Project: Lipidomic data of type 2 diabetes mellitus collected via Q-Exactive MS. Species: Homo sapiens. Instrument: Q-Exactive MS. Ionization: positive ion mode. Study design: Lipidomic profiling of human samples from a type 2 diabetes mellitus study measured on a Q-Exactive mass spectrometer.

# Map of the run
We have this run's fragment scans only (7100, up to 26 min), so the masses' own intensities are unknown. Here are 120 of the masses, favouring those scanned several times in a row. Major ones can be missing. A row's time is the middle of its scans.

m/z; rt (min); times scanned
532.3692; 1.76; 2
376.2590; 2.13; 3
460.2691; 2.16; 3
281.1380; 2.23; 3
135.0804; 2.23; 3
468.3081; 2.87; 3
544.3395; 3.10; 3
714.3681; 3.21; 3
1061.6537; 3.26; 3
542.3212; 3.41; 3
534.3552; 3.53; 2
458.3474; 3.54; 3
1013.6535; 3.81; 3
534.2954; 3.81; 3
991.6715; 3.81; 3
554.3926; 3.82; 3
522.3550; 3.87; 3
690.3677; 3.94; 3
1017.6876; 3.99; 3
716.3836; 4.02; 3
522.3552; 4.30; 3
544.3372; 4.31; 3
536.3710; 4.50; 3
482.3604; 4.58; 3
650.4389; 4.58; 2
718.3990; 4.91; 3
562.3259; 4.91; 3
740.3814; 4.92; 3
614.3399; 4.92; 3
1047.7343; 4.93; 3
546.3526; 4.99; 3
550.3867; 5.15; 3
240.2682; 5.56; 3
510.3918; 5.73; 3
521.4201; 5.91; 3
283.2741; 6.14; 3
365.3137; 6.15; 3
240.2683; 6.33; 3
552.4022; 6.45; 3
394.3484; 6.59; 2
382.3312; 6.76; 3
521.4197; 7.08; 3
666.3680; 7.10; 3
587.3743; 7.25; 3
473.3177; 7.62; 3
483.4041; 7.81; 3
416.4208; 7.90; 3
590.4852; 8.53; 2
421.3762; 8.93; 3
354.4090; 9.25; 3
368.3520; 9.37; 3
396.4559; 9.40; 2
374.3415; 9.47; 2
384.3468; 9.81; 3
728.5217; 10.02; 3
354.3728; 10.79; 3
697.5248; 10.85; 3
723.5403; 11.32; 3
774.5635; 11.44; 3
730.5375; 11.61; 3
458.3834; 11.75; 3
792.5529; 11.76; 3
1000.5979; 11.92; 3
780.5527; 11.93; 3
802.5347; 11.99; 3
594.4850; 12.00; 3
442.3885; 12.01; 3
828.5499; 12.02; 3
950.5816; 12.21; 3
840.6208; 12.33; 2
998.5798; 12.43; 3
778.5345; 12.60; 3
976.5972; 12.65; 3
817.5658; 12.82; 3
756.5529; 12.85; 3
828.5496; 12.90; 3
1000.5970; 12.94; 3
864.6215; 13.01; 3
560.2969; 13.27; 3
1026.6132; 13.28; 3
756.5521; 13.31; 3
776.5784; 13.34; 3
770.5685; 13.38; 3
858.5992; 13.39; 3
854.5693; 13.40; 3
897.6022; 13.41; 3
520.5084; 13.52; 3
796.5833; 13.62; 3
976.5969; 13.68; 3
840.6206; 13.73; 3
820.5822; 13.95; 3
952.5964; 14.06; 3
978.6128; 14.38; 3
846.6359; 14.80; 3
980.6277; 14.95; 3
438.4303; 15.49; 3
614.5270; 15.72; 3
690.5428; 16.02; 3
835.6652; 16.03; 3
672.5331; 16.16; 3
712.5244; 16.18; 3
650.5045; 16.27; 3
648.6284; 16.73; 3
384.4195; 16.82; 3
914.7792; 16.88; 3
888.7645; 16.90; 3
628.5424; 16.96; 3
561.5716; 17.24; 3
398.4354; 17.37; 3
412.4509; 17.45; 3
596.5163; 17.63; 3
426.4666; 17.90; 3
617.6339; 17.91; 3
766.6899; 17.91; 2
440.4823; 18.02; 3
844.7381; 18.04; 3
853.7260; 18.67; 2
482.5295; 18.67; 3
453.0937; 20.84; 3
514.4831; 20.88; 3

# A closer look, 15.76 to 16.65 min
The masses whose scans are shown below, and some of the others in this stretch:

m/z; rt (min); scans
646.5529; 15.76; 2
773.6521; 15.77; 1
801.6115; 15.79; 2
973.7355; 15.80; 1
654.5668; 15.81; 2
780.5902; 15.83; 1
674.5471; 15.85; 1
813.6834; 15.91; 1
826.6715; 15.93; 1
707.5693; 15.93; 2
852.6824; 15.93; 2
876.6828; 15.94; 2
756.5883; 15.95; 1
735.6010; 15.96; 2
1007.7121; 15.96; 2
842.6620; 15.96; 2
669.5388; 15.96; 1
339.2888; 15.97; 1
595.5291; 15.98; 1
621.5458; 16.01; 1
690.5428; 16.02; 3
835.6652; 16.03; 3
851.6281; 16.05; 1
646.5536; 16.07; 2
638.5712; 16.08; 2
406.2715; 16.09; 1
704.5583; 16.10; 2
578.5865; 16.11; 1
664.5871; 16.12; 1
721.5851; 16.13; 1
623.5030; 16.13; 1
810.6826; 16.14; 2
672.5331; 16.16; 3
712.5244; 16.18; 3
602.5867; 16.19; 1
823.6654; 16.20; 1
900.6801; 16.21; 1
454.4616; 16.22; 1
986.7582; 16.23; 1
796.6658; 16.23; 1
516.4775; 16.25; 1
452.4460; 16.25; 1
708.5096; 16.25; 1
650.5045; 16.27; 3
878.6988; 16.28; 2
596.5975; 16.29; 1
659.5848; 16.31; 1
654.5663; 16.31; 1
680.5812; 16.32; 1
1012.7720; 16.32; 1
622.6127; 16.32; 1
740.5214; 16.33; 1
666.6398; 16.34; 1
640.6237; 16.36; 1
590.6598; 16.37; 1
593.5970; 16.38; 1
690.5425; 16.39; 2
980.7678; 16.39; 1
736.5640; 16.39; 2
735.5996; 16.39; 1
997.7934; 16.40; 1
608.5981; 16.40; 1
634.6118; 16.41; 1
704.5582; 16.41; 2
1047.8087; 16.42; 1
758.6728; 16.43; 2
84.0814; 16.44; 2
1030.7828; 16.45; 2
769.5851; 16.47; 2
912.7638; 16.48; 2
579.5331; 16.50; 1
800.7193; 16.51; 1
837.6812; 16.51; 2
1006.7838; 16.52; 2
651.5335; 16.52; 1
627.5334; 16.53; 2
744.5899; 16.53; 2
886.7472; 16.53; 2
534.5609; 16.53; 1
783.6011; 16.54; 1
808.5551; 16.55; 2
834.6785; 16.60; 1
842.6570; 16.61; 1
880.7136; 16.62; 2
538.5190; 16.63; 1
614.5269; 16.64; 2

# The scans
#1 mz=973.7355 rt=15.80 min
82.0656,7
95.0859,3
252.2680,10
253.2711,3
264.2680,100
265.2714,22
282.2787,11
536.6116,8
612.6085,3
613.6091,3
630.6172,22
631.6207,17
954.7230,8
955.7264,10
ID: Tentative composition C57H102N2O8P+.

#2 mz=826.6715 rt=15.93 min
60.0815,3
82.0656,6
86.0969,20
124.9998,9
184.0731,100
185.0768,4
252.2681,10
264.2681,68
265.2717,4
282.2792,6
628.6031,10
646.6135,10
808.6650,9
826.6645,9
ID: By mass alone: 86.0969 C5H12N+, 82.0656 C5H8N+. No formula scored well. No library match.

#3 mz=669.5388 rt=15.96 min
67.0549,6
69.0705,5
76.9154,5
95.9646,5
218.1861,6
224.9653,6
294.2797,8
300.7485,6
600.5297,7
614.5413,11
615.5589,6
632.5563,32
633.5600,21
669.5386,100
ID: Reads as inorganic or metal-containing ion.

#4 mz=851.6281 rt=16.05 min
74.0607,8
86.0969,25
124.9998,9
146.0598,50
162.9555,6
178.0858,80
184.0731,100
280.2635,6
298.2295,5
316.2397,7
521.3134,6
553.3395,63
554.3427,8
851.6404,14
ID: Tentative composition C48H88N2O8P+. This ion alone may not settle the call.
Peaks: 74.0607 C3H8NO+ | 86.0969 C5H12N+ | 124.9998 C2H6O4P+ | 146.0598 C9H8NO+ | 178.0858 C10H12NO2+ | 184.0731 C5H15NO4P+ | 280.2635 C18H34NO+

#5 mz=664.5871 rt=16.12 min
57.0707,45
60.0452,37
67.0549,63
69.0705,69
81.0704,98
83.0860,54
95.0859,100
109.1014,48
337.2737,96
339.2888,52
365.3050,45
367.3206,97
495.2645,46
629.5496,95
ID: The ion is C41H78NO5+. Likely class: Glycerolipids.
Peaks: 57.0707 C4H9+ | 67.0549 C5H7+ | 69.0705 C5H9+ | 81.0704 C6H9+ | 83.0860 C6H11+ | 95.0859 C7H11+ | 109.1014 C8H13+ | 337.2737 C21H37O3+ | 365.3050 C23H41O3+ | 367.3206 C23H43O3+

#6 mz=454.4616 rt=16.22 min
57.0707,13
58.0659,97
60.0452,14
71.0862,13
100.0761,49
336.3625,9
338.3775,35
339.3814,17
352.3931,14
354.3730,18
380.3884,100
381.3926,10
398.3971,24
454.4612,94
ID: The ion is C29H60NO2+.
Peaks: 57.0707 C4H9+ | 58.0659 C3H8N+ | 60.0452 C2H6NO+ | 71.0862 C5H11+ | 100.0761 C5H10NO+ | 336.3625 C23H46N+ (loss of C6H14O2) | 354.3730 C23H48NO+ (loss of C6H12O) | 380.3884 C25H50NO+ (loss of C4H10O) | 454.4612 precursor

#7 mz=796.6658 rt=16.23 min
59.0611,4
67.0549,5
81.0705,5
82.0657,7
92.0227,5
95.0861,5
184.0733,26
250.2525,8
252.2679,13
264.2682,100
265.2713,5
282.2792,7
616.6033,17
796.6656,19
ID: Lipid: HexCer 18:1;O2/23:1 (C47H89NO8, [M+H]+).
Peaks: 67.0549 C5H7+ | 81.0705 C6H9+ | 82.0657 C5H8N+ | 95.0861 C7H11+ | 282.2792 C18H36NO+ | 616.6033 C41H78NO2+ (loss of C6H12O6) | 796.6656 precursor

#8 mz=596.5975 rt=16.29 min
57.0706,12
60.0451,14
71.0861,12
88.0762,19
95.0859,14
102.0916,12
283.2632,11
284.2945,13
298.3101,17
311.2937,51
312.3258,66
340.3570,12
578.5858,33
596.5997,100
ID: Likely formula C38H77NO3 ([M+H]+, ion C38H78NO3+).
Peaks: 57.0706 C4H9+ | 60.0451 C2H6NO+ | 71.0861 C5H11+ | 88.0762 C4H10NO+ | 95.0859 C7H11+ | 102.0916 C5H12NO+ | 283.2632 C18H35O2+ | 284.2945 C18H38NO+ | 312.3258 C20H42NO+ | 596.5997 precursor

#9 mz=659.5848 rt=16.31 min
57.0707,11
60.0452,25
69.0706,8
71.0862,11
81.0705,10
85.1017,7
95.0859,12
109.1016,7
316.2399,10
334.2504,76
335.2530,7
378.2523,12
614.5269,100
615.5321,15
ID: By mass alone: 109.1016 C8H13+, 95.0859 C7H11+, 85.1017 C6H13+, 81.0705 C6H9+, 71.0862 C5H11+. No formula scored well. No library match.

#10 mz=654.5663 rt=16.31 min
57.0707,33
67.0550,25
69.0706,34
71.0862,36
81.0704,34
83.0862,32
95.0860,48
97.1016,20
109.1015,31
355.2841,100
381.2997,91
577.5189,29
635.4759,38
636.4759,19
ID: Likely formula C39H72O6 ([M+NH4]+, ion C39H76NO6+). Likely class: Glycerolipids.
Peaks: 57.0707 C4H9+ | 67.0550 C5H7+ | 69.0706 C5H9+ | 71.0862 C5H11+ | 81.0704 C6H9+ | 83.0862 C6H11+ | 95.0860 C7H11+ | 97.1016 C7H13+ | 109.1015 C8H13+ | 355.2841 C21H39O4+ | 381.2997 C23H41O4+ | 577.5189 C37H69O4+ (loss of C2H7NO2)

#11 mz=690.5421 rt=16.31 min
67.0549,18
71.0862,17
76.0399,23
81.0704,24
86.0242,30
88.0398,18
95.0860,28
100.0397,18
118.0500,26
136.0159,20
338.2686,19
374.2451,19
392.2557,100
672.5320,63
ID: By mass alone: 118.0500 C4H8NO3+, 100.0397 C4H6NO2+, 95.0860 C7H11+, 88.0398 C3H6NO2+, 86.0242 C3H4NO2+, 81.0704 C6H9+, 76.0399 C2H6NO2+, 71.0862 C5H11+, 67.0549 C5H7+. Formula candidates: C40H72N3O6+ 0.10. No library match.

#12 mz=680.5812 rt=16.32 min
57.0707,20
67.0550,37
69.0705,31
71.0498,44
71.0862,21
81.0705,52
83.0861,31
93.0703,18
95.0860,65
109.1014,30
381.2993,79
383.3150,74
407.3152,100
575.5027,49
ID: Likely formula C41H74O6 ([M+NH4]+, ion C41H78NO6+). Likely class: Glycerolipids.
Peaks: 57.0707 C4H9+ | 67.0550 C5H7+ | 69.0705 C5H9+ | 71.0498 C4H7O+ | 71.0862 C5H11+ | 81.0705 C6H9+ | 83.0861 C6H11+ | 93.0703 C7H9+ | 95.0860 C7H11+ | 109.1014 C8H13+ | 407.3152 C25H43O4+

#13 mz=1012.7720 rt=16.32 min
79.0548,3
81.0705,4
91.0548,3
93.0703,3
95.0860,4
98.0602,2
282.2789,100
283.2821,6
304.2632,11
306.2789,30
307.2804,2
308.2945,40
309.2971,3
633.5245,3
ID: Tentative composition C61H107NO8P+. This ion alone may not settle the call.
Peaks: 282.2789 C18H36NO+ | 304.2632 C20H34NO+ | 306.2789 C20H36NO+

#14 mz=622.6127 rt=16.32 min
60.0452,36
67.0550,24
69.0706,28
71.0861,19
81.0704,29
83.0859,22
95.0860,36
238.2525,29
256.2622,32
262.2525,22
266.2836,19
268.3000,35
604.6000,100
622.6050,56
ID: By mass alone: 95.0860 C7H11+, 83.0859 C6H11+, 81.0704 C6H9+, 71.0861 C5H11+, 69.0706 C5H9+. No formula scored well. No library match.

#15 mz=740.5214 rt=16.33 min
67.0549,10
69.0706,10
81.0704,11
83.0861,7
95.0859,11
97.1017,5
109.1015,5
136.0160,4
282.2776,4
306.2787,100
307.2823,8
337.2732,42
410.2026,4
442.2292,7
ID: The ion is C41H75NO8P+. This scan alone may not settle the call.

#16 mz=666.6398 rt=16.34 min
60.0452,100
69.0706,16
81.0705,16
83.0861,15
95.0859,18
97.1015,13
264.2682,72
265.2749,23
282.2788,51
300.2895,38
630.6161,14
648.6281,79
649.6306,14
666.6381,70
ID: Tentatively the lipid Cer 42:1;O3 (C42H83NO4, [M+H]+).
Peaks: 60.0452 C2H6NO+ | 69.0706 C5H9+ | 81.0705 C6H9+ | 83.0861 C6H11+ | 95.0859 C7H11+ | 97.1015 C7H13+ | 264.2682 C18H34N+ | 300.2895 C18H38NO2+ | 666.6381 precursor

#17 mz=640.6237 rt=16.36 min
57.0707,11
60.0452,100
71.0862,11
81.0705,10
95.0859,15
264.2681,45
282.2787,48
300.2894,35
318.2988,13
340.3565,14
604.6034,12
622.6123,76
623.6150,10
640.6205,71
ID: Losses from the precursor: 2 H2O to 604.6034. By mass alone: 95.0859 C7H11+, 81.0705 C6H9+, 71.0862 C5H11+. No formula scored well. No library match.

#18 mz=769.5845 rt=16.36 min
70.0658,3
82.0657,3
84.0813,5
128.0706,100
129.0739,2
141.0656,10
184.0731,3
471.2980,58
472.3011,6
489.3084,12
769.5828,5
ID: By mass alone: 141.0656 C6H9N2O2+, 128.0706 C6H10NO2+. No formula scored well. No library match.

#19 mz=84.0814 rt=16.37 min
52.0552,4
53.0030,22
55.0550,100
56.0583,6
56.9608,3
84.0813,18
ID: Tentative composition C5H10N+.
Peaks: 55.0550 C4H7+ (loss of CH3N) | 84.0813 precursor

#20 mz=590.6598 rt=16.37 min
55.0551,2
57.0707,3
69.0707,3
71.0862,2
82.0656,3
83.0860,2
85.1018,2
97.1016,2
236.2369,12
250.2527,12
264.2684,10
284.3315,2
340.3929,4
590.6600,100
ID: By mass alone: 97.1016 C7H13+, 85.1018 C6H13+, 83.0860 C6H11+, 82.0656 C5H8N+, 71.0862 C5H11+. No formula scored well. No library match.

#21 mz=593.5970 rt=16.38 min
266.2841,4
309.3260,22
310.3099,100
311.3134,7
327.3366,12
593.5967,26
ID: The ion is C38H77N2O2+.

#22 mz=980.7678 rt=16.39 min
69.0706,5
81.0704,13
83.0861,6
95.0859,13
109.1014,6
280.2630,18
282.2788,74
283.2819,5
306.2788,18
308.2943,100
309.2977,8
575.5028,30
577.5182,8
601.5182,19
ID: By mass alone: 109.1014 C8H13+, 95.0859 C7H11+, 83.0861 C6H11+, 81.0704 C6H9+, 69.0706 C5H9+. No formula scored well. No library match.

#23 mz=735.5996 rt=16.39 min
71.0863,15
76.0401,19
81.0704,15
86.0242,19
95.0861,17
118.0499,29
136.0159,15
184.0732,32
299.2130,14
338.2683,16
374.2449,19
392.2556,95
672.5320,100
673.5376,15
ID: By mass alone: 118.0499 C4H8NO3+, 95.0861 C7H11+, 86.0242 C3H4NO2+, 81.0704 C6H9+, 76.0401 C2H6NO2+. No formula scored well. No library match.

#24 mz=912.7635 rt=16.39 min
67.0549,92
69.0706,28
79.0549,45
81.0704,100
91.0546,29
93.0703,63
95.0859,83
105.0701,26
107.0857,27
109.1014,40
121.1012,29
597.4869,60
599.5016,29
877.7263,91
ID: Tentative composition C57H102NO7+.
Peaks: 67.0549 C5H7+ | 69.0706 C5H9+ | 79.0549 C6H7+ | 81.0704 C6H9+ | 91.0546 C7H7+ | 93.0703 C7H9+ | 95.0859 C7H11+ | 105.0701 C8H9+ | 107.0857 C8H11+ | 109.1014 C8H13+ | 121.1012 C9H13+

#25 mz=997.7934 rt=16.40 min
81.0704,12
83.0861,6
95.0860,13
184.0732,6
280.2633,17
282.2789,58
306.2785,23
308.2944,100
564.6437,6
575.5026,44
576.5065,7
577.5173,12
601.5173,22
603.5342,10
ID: By mass alone: 95.0860 C7H11+, 83.0861 C6H11+, 81.0704 C6H9+. No formula scored well. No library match.

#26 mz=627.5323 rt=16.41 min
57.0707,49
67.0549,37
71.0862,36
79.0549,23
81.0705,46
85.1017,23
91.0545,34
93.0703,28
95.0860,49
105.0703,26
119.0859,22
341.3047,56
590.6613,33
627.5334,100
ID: Tentative composition C41H71O4+.
Peaks: 57.0707 C4H9+ | 67.0549 C5H7+ | 71.0862 C5H11+ | 79.0549 C6H7+ | 81.0705 C6H9+ | 85.1017 C6H13+ | 91.0545 C7H7+ | 93.0703 C7H9+ | 95.0860 C7H11+ | 105.0703 C8H9+ | 119.0859 C9H11+ | 627.5334 precursor

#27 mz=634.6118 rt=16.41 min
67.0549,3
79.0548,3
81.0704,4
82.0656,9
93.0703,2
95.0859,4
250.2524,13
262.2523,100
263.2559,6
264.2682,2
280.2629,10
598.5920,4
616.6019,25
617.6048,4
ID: The ion is C41H80NO3+.

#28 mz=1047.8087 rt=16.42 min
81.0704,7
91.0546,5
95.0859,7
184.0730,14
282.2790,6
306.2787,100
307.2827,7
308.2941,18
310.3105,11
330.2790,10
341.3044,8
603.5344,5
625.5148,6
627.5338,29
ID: Tentative composition C61H112N2O9P+. This ion alone may not settle the call.

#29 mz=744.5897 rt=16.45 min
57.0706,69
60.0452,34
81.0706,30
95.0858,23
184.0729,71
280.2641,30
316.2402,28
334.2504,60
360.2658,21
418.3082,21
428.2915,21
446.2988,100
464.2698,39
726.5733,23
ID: ether phosphatidylcholine; PC O-34:2; C42H82NO7P; [M+H]+. Only the total of carbons and double bonds is known.
Peaks: 57.0706 C4H9+ | 60.0452 C2H6NO+ | 81.0706 C6H9+ | 95.0858 C7H11+ | 184.0729 C5H15NO4P+ | 280.2641 C18H34NO+ | 334.2504 C17H37NO3P+ | 360.2658 C19H39NO3P+ | 418.3082 C22H45NO4P+

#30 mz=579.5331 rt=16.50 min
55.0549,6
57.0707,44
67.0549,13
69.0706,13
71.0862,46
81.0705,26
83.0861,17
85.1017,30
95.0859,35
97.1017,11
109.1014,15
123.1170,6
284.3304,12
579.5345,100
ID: Likely formula C37H72O5 ([M+H-H2O]+, ion C37H71O4+). Likely class: Glycerolipids.
Peaks: 55.0549 C4H7+ | 57.0707 C4H9+ | 67.0549 C5H7+ | 69.0706 C5H9+ | 71.0862 C5H11+ | 81.0705 C6H9+ | 83.0861 C6H11+ | 85.1017 C6H13+ | 95.0859 C7H11+ | 97.1017 C7H13+ | 109.1014 C8H13+ | 123.1170 C9H15+ | 579.5345 precursor

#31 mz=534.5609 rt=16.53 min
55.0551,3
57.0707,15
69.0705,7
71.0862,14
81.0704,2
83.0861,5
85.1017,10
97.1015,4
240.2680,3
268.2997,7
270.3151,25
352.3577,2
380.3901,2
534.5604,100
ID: Likely formula C36H71NO ([M+H]+, ion C36H72NO+).
Peaks: 55.0551 C4H7+ | 57.0707 C4H9+ | 69.0705 C5H9+ | 71.0862 C5H11+ | 81.0704 C6H9+ | 83.0861 C6H11+ | 85.1017 C6H13+ | 97.1015 C7H13+ | 268.2997 C18H38N+ | 352.3577 C23H46NO+ (loss of C13H26) | 380.3901 C25H50NO+ (loss of C11H22) | 534.5604 precursor
Candidates for C36H71NO [M+H]+, with the chance of each: N-octadecyloctadec-9-enamide, CCCCCCCCC=CCCCCCCCC(=O)NCCCCCCCCCCCCCCCCCC 0.48 | not listed 0.52

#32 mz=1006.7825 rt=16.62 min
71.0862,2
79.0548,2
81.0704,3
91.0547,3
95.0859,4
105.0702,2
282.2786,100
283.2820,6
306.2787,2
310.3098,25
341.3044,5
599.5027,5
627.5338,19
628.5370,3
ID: The ion is C59H109NO9P+.

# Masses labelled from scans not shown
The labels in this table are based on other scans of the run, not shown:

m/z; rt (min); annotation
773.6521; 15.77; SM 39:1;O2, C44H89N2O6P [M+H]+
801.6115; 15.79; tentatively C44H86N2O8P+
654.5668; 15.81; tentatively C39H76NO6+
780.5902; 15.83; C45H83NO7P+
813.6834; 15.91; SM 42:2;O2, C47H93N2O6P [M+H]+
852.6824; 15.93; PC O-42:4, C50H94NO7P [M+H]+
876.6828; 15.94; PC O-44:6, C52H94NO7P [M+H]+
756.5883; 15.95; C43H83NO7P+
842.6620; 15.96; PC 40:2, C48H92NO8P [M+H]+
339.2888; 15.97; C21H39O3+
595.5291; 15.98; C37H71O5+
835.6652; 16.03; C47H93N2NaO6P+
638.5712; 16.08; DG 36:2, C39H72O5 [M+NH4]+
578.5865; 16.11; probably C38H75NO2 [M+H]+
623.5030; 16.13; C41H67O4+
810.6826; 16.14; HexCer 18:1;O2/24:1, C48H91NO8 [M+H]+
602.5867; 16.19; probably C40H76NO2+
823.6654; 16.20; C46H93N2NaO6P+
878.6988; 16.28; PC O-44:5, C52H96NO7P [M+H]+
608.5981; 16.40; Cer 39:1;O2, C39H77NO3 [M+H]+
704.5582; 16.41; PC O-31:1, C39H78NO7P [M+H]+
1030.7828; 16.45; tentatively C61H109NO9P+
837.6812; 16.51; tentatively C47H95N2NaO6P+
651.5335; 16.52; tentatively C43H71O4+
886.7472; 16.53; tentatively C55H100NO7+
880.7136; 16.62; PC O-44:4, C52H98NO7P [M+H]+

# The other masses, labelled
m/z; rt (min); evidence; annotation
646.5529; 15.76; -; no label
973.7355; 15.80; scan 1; tentatively C57H102N2O8P+
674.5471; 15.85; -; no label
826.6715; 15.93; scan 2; no label
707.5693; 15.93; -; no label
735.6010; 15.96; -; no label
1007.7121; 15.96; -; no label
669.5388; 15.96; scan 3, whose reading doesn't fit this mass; no label
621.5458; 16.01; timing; probably [M+H]+ of the molecule that gives 638.5712 (DG 36:2)
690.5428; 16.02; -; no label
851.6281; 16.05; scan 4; tentatively C48H88N2O8P+
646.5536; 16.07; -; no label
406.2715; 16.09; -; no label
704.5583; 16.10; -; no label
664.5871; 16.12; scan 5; C41H78NO5+
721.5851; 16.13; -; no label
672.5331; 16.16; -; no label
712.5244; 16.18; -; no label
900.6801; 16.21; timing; probably [M+Na]+ of the molecule that gives 878.6988 (PC O-44:5)
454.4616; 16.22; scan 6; C29H60NO2+
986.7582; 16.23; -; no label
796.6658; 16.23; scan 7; HexCer 18:1;O2/23:1, C47H89NO8 [M+H]+
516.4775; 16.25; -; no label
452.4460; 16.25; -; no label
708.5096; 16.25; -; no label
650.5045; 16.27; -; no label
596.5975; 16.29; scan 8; probably C38H77NO3 [M+H]+
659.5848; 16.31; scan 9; no label
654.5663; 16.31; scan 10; probably C39H72O6 [M+NH4]+
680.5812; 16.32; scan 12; probably C41H74O6 [M+NH4]+
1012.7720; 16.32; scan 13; tentatively C61H107NO8P+
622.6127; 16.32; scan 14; no label
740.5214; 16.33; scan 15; probably C41H75NO8P+
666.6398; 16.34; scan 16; tentatively Cer 42:1;O3, C42H83NO4 [M+H]+
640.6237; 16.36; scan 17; no label
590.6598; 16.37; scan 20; no label
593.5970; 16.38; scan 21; probably C38H77N2O2+
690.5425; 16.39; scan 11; no label
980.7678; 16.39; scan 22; no label
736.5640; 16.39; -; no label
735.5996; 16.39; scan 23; no label
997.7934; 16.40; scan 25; no label
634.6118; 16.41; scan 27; probably C41H80NO3+
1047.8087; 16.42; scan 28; tentatively C61H112N2O9P+
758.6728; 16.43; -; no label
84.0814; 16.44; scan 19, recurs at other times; tentatively C5H10N+ (perhaps background, or a peak's tail)
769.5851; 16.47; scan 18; no label
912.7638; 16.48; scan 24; tentatively C57H102NO7+
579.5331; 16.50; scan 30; probably C37H72O5 [M+H-H2O]+
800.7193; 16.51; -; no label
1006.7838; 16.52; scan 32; probably C59H109NO9P+
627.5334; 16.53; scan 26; tentatively C41H71O4+
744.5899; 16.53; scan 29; PC O-34:2, C42H82NO7P [M+H]+
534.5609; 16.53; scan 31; probably C36H71NO [M+H]+
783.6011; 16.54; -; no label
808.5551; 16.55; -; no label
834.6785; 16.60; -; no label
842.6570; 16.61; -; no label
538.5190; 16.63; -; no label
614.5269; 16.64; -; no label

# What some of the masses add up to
- At 16.08 min, 2 masses probably come from one molecule, DG 36:2 (C39H72O5): 638.5712 [M+NH4]+ and 621.5458 [M+H]+.
- At 16.28 min, 2 masses probably come from one molecule, PC O-44:5 (C52H96NO7P): 878.6988 [M+H]+ and 900.6801 [M+Na]+.